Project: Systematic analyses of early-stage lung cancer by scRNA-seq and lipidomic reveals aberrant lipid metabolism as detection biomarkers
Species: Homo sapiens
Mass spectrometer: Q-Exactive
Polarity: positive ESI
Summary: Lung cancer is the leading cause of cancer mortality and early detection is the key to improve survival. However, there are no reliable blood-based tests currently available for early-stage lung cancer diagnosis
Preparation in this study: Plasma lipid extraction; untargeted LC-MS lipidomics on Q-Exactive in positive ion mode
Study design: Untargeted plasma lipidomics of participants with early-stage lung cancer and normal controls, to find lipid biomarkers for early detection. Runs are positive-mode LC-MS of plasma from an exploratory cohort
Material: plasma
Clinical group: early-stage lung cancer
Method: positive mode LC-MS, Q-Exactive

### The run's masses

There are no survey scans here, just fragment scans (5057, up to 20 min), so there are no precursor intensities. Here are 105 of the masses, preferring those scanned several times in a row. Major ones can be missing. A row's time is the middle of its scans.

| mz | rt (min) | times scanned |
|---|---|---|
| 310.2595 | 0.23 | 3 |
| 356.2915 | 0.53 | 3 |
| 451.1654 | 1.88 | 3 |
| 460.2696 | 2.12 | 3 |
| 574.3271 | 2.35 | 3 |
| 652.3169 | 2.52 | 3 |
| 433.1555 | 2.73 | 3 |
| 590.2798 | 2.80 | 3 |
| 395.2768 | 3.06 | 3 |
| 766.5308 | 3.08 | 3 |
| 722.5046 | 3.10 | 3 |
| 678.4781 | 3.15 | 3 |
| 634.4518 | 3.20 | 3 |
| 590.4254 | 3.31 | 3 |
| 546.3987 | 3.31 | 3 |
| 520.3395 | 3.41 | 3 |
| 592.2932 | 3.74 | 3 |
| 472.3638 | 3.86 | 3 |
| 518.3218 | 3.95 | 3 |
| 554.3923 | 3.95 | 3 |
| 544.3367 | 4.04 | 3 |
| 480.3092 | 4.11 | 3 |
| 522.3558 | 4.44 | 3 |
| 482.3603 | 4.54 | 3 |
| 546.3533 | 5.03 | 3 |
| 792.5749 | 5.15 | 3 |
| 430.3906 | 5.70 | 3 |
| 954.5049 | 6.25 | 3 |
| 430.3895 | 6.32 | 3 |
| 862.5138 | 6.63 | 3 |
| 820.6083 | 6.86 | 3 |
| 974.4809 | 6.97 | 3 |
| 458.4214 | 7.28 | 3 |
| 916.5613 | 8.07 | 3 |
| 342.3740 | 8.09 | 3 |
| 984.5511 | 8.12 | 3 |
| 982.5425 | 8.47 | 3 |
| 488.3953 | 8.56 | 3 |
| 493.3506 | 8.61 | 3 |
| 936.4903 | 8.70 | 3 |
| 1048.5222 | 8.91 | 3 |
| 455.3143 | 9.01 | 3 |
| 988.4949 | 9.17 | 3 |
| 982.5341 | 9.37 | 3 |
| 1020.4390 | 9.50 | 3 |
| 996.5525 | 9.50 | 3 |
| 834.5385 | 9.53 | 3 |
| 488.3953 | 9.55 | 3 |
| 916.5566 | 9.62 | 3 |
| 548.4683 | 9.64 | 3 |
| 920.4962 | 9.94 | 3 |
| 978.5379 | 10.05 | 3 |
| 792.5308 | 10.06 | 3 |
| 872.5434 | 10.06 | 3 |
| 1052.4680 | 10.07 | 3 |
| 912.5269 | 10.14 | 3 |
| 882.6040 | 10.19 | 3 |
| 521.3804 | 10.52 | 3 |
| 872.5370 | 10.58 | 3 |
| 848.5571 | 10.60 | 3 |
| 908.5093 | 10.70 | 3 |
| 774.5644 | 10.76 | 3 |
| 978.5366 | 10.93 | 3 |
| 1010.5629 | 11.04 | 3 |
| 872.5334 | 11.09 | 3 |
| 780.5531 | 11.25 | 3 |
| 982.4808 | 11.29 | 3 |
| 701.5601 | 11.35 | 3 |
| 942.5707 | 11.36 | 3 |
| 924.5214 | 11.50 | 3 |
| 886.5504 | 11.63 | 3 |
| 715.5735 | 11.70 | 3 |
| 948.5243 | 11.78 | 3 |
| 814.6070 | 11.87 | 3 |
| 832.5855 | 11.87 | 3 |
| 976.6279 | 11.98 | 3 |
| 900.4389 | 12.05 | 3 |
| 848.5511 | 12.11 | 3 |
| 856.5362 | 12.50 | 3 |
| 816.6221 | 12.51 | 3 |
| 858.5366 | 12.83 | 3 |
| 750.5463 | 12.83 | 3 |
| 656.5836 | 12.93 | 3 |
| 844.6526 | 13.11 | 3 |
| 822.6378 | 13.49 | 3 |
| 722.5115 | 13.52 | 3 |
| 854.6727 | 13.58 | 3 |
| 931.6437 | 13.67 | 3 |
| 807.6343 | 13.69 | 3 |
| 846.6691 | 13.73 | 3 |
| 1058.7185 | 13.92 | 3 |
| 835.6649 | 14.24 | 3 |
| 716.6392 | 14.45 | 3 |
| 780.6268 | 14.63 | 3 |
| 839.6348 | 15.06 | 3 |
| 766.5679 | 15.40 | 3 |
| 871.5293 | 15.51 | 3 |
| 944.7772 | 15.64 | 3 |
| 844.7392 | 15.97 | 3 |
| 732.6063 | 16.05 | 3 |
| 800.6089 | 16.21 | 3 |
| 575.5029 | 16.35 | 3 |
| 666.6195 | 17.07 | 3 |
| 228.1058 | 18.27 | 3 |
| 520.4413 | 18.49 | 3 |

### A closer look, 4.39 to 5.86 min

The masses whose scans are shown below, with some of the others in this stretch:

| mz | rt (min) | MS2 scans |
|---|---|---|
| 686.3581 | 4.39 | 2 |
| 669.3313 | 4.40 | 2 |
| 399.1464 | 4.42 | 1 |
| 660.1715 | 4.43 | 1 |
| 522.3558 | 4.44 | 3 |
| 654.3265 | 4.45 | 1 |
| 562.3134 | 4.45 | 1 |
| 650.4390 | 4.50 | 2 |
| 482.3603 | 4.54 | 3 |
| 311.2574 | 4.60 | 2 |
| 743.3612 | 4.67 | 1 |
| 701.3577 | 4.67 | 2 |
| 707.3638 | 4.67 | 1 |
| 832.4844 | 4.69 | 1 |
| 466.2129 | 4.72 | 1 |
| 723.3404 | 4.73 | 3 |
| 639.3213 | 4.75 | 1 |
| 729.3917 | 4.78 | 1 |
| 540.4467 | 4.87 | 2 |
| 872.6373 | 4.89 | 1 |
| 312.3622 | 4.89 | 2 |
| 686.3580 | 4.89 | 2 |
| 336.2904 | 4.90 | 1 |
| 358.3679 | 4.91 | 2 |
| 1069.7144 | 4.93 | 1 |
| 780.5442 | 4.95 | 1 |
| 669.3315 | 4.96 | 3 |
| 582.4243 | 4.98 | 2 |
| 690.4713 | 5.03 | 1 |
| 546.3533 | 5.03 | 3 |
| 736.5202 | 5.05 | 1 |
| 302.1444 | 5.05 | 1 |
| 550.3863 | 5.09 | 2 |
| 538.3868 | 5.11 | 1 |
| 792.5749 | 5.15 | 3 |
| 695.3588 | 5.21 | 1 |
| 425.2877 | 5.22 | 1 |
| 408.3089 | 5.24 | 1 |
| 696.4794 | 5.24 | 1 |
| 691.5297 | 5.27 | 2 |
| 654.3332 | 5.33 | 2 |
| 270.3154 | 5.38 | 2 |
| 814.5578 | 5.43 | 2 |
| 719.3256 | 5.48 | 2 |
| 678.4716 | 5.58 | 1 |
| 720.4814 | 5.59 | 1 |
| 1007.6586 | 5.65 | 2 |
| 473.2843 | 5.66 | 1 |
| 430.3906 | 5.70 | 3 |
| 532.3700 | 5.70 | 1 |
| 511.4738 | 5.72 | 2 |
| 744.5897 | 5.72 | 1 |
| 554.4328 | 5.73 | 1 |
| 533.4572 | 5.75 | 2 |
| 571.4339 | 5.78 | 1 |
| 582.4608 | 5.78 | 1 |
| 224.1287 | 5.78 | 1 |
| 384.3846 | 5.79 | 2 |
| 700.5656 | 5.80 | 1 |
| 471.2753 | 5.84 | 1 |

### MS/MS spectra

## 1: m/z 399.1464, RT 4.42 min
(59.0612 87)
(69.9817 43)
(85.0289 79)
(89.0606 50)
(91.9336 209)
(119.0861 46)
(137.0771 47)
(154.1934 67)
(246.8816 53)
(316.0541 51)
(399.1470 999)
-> Fragments with one fitting formula: 119.0861 C9H11+, 89.0606 C4H9O2+, 85.0289 C4H5O2+, 59.0612 C2H7N2+. No confident formula. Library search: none.

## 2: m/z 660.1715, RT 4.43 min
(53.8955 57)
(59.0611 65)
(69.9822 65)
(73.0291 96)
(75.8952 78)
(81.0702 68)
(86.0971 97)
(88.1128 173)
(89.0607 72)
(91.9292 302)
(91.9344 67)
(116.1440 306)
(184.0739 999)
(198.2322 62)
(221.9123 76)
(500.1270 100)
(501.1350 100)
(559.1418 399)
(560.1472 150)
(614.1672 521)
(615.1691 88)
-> Losses from the precursor: CH2O2 to 614.1672. Fragments with one fitting formula: 116.1440 C7H18N+, 89.0607 C4H9O2+, 88.1128 C5H14N+, 86.0971 C5H12N+, 81.0702 C6H9+, 73.0291 C3H5O2+, 59.0611 C2H7N2+. No confident formula. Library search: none.

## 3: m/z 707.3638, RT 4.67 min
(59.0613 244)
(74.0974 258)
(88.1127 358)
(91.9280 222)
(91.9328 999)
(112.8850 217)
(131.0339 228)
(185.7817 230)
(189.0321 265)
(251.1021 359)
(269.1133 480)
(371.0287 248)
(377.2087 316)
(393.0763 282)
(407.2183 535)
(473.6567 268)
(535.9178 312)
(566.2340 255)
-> Fragments with one fitting formula: 88.1127 C5H14N+, 74.0974 C4H12N+, 59.0613 C2H7N2+. No confident formula. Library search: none.

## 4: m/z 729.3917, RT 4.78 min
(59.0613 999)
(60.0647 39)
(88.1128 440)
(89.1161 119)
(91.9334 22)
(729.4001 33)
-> Fragments with one fitting formula: 88.1128 C5H14N+, 59.0613 C2H7N2+. No confident formula. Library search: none.

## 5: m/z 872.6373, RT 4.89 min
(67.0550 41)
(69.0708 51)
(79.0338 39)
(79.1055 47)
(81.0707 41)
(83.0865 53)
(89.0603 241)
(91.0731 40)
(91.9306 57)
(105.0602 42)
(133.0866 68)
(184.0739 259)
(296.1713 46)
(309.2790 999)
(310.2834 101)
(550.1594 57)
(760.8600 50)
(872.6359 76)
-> Ion C44H90NO15+, likely [M+NH4]+ of C44H86O15; structure open.
Annotated peaks: 872.6359 C44H90NO15+ (precursor); 309.2790 C20H37O2+; 296.1713 C12H26NO7+; 133.0866 C6H13O3+; 89.0603 C4H9O2+; 83.0865 C6H11+; 81.0707 C6H9+; 69.0708 C5H9+; 67.0550 C5H7+
Structure candidates for C44H86O15 [M+NH4]+, most likely first: 0.20 CCCCCCCCC=CCCCCCCCC(=O)OCCOCCOCCOCCOCCOCCOCCOCCOCCOCCOCCOCCOCCO (in silico); 0.80 not listed

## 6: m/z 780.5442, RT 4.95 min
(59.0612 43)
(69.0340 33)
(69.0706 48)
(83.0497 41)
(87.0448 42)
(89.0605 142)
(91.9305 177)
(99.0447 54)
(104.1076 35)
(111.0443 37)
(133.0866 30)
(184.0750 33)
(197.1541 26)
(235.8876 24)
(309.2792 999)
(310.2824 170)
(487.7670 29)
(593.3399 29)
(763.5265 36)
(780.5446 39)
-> Ion C40H78NO13+, likely [M+NH4]+ of C40H74O13; structure open.
Annotated peaks: 780.5446 C40H78NO13+ (precursor); 309.2792 C20H37O2+; 99.0447 C5H7O2+; 89.0605 C4H9O2+; 87.0448 C4H7O2+; 83.0497 C5H7O+; 69.0706 C5H9+

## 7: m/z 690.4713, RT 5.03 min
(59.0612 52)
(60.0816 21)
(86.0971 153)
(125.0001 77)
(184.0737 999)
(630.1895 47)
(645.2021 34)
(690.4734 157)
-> Tentatively the lipid PC 28:2;O (C36H68NO9P, [M+H]+). This scan alone may not settle the call.
Annotated peaks: 690.4734 C36H69NO9P+ (precursor); 125.0001 C2H6O4P+; 86.0971 C5H12N+

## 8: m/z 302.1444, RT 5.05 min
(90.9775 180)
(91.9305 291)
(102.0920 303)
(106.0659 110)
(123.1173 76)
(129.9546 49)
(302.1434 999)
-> Fragments with one fitting formula: 123.1173 C9H15+, 106.0659 C7H8N+. No confident formula. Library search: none.

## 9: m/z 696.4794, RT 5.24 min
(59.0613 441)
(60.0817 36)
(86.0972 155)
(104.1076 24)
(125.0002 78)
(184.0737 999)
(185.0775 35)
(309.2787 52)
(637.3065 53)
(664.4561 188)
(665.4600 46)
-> Losses from the precursor: CH4O to 664.4561. Fragments with one fitting formula: 86.0972 C5H12N+, 59.0613 C2H7N2+. No confident formula. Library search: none.

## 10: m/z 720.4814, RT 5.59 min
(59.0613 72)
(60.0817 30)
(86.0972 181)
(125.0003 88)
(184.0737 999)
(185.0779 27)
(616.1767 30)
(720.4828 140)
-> Ion formula probably C37H71NO10P+.
Annotated peaks: 720.4828 C37H71NO10P+ (precursor); 125.0003 C2H6O4P+; 86.0972 C5H12N+

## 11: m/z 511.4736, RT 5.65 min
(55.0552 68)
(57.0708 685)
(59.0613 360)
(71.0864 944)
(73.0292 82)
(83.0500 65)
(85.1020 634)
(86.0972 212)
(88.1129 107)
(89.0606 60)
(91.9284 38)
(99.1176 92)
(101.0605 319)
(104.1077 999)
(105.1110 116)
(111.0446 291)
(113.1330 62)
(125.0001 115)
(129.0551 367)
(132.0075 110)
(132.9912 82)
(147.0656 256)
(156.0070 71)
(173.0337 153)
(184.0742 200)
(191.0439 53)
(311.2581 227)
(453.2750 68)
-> Fragments with one fitting formula: 113.1330 C8H17+, 104.1077 C5H14NO+, 99.1176 C7H15+, 89.0606 C4H9O2+, 88.1129 C5H14N+, 86.0972 C5H12N+, 85.1020 C6H13+, 83.0500 C5H7O+, 73.0292 C3H5O2+, 71.0864 C5H11+, 59.0613 C2H7N2+, 57.0708 C4H9+, 55.0552 C4H7+. No confident formula. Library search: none.

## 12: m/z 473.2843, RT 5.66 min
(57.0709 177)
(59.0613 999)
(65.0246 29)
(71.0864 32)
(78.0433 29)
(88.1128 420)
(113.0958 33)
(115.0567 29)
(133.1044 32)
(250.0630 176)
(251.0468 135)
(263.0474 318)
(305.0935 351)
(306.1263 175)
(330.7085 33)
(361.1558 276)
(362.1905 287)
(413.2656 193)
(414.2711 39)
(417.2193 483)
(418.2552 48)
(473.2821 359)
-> Losses from the precursor: C2H4O2 to 413.2656. Fragments with one fitting formula: 88.1128 C5H14N+, 59.0613 C2H7N2+, 57.0709 C4H9+. No confident formula. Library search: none.

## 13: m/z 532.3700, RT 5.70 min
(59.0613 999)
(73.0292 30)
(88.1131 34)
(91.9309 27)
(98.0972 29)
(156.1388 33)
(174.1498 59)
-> Ion formula probably C26H56NNaO6P+. This ion alone may not settle the call. Some main peaks are unassigned, so the spectrum may be mixed.

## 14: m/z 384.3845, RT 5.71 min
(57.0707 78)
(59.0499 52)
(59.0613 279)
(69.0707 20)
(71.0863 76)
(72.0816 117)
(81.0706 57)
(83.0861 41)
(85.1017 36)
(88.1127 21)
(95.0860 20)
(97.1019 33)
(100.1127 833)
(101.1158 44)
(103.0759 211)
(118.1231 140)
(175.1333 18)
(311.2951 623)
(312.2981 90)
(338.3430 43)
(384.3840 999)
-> Tentatively Diethylaminoethyl stearate, CCCCCCCCCCCCCCCCCC(=O)OCCN(CC)CC or a related isomer (C24H49NO2, [M+H]+).
Annotated peaks: 384.3840 C24H50NO2+ (precursor); 338.3430 C22H44NO+ loss of C2H6O; 311.2951 C20H39O2+ loss of C4H11N; 118.1231 C6H16NO+; 103.0759 C5H11O2+; 100.1127 C6H14N+; 97.1019 C7H13+; 85.1017 C6H13+; 83.0861 C6H11+; 81.0706 C6H9+; 72.0816 C4H10N+; 71.0863 C5H11+; 59.0499 C3H7O+; 57.0707 C4H9+

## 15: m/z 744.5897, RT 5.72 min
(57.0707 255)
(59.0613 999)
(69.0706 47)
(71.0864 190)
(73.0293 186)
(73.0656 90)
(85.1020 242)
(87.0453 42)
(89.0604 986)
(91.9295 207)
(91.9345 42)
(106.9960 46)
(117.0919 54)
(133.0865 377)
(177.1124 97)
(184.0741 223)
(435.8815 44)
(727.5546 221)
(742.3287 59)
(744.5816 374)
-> Ion formula probably C42H83NO7P+. The call may need more than this one scan.
Annotated peaks: 117.0919 C6H13O2+; 87.0453 C4H7O2+; 85.1020 C6H13+; 73.0656 C4H9O+; 73.0293 C3H5O2+; 71.0864 C5H11+; 69.0706 C5H9+; 57.0707 C4H9+

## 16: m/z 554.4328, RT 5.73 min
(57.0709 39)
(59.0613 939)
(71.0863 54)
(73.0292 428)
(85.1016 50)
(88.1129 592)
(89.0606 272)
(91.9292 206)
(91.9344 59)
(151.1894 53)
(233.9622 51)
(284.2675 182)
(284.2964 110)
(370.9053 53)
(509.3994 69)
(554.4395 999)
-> Fragments with one fitting formula: 89.0606 C4H9O2+, 88.1129 C5H14N+, 85.1016 C6H13+, 73.0292 C3H5O2+, 71.0863 C5H11+, 59.0613 C2H7N2+. Formula candidates: C34H56N3O3+ 0.12. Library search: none.

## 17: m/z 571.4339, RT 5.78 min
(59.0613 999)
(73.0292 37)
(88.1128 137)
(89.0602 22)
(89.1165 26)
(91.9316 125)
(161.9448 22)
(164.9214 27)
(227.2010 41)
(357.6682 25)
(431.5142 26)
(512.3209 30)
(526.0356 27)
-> Fragments with one fitting formula: 88.1128 C5H14N+, 59.0613 C2H7N2+. No confident formula. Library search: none.

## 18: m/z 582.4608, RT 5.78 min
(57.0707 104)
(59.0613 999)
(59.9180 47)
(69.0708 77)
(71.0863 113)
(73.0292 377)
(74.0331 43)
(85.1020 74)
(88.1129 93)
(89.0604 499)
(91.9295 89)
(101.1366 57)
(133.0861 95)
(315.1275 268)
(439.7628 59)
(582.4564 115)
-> Ion formula probably C30H64NO9+. The call may need more than this one scan.

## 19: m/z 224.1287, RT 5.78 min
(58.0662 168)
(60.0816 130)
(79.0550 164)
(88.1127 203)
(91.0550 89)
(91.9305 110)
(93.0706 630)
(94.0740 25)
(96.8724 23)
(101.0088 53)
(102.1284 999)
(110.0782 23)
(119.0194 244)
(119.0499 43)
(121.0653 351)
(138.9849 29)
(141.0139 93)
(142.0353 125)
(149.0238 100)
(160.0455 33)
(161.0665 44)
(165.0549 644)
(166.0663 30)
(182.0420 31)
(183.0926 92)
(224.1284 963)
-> Composition C12H18NO3+; not identified further.
Annotated peaks: 224.1284 C12H18NO3+ (precursor); 165.0549 C9H9O3+ loss of C3H9N; 121.0653 C8H9O+; 119.0499 C8H7O+; 93.0706 C7H9+; 91.0550 C7H7+; 88.1127 C5H14N+; 79.0550 C6H7+; 60.0816 C3H10N+; 58.0662 C3H8N+

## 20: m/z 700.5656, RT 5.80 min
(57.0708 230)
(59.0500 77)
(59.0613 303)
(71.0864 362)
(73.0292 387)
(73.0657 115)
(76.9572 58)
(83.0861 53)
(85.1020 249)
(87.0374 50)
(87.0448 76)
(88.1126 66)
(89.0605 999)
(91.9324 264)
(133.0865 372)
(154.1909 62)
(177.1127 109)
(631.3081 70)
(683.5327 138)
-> Fragments with one fitting formula: 89.0605 C4H9O2+, 88.1126 C5H14N+, 87.0448 C4H7O2+, 85.1020 C6H13+, 83.0861 C6H11+, 73.0657 C4H9O+, 73.0292 C3H5O2+, 71.0864 C5H11+, 59.0613 C2H7N2+, 59.0500 C3H7O+, 57.0708 C4H9+. No confident formula. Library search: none.

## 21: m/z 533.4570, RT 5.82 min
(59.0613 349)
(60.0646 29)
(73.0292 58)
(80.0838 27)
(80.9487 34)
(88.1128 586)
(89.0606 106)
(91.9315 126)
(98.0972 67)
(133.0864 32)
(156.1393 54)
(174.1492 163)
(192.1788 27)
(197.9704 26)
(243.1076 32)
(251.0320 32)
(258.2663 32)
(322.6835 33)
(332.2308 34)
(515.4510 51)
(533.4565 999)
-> Ion formula probably C32H62NaO4+. This ion alone may not settle the call.

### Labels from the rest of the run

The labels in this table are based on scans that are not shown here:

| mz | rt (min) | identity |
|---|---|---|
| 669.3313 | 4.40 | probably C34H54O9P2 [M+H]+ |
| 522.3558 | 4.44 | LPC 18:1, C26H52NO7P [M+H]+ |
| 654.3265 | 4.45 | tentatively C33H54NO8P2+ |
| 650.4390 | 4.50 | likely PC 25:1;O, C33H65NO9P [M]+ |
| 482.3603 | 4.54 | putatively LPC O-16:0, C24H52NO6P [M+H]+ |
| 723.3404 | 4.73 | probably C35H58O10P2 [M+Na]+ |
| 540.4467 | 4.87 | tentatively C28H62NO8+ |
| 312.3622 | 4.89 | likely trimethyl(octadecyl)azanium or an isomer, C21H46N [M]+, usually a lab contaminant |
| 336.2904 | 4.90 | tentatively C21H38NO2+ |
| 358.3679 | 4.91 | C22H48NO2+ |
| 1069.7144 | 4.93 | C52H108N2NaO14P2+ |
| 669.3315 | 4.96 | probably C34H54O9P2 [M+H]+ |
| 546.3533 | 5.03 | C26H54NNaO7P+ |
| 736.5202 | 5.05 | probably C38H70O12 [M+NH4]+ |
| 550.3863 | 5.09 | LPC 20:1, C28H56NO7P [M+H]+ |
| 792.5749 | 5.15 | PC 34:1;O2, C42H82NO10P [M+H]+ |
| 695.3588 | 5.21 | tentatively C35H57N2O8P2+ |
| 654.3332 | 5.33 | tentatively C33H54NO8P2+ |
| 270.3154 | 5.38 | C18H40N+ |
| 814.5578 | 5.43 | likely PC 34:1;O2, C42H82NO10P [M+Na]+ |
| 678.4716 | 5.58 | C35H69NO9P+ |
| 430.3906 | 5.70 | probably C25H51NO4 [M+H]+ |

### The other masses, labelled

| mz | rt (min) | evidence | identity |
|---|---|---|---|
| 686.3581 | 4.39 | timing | probably [M+NH4]+ of the molecule that gives 669.3313 (C34H54O9P2) |
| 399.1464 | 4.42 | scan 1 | unassigned |
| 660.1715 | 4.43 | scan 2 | unassigned |
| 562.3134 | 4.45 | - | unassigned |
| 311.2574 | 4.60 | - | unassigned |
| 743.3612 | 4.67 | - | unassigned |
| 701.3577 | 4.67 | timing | probably [M+H]+ of the molecule that gives 723.3404 (C35H58O10P2) |
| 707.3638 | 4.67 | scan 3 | unassigned |
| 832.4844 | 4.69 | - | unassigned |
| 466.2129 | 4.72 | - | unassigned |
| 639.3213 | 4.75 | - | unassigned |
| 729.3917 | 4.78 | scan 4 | unassigned |
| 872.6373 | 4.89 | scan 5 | probably C44H86O15 [M+NH4]+ |
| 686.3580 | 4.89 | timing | probably [M+NH4]+ of the molecule that gives 669.3315 (C34H54O9P2) |
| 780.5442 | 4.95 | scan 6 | probably C40H74O13 [M+NH4]+ |
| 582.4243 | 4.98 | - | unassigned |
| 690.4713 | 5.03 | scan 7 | tentatively PC 28:2;O, C36H68NO9P [M+H]+ |
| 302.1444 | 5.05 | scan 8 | unassigned |
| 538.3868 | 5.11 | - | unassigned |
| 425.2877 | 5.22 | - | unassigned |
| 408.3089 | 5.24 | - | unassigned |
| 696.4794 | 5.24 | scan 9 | unassigned |
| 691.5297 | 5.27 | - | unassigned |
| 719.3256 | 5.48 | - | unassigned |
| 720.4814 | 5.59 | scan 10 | tentatively C37H71NO10P+ |
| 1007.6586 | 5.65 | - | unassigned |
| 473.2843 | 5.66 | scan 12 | unassigned |
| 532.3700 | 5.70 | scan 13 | tentatively C26H56NNaO6P+ (the spectrum may be mixed) |
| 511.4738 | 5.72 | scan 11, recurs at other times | unassigned (perhaps background, or a peak's tail) |
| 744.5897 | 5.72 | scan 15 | tentatively C42H83NO7P+ |
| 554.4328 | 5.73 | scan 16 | unassigned |
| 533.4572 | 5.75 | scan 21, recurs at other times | tentatively C32H62NaO4+ (perhaps background, or a peak's tail) |
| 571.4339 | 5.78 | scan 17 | unassigned |
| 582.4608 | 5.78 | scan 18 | tentatively C30H64NO9+ |
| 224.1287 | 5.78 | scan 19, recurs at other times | C12H18NO3+ (perhaps background, or a peak's tail) |
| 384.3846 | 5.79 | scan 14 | tentatively Diethylaminoethyl stearate or an isomer, C24H49NO2 [M+H]+, usually a lab contaminant |
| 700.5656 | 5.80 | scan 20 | unassigned |
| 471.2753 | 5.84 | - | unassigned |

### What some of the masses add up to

- At 4.40 min, 2 masses probably come from one molecule, C34H54O9P2: 669.3313 [M+H]+ and 686.3581 [M+NH4]+.
- At 4.73 min, 2 masses probably come from one molecule, C35H58O10P2: 723.3404 [M+Na]+ and 701.3577 [M+H]+.
- At 4.96 min, 2 masses probably come from one molecule, C34H54O9P2: 669.3315 [M+H]+ and 686.3580 [M+NH4]+.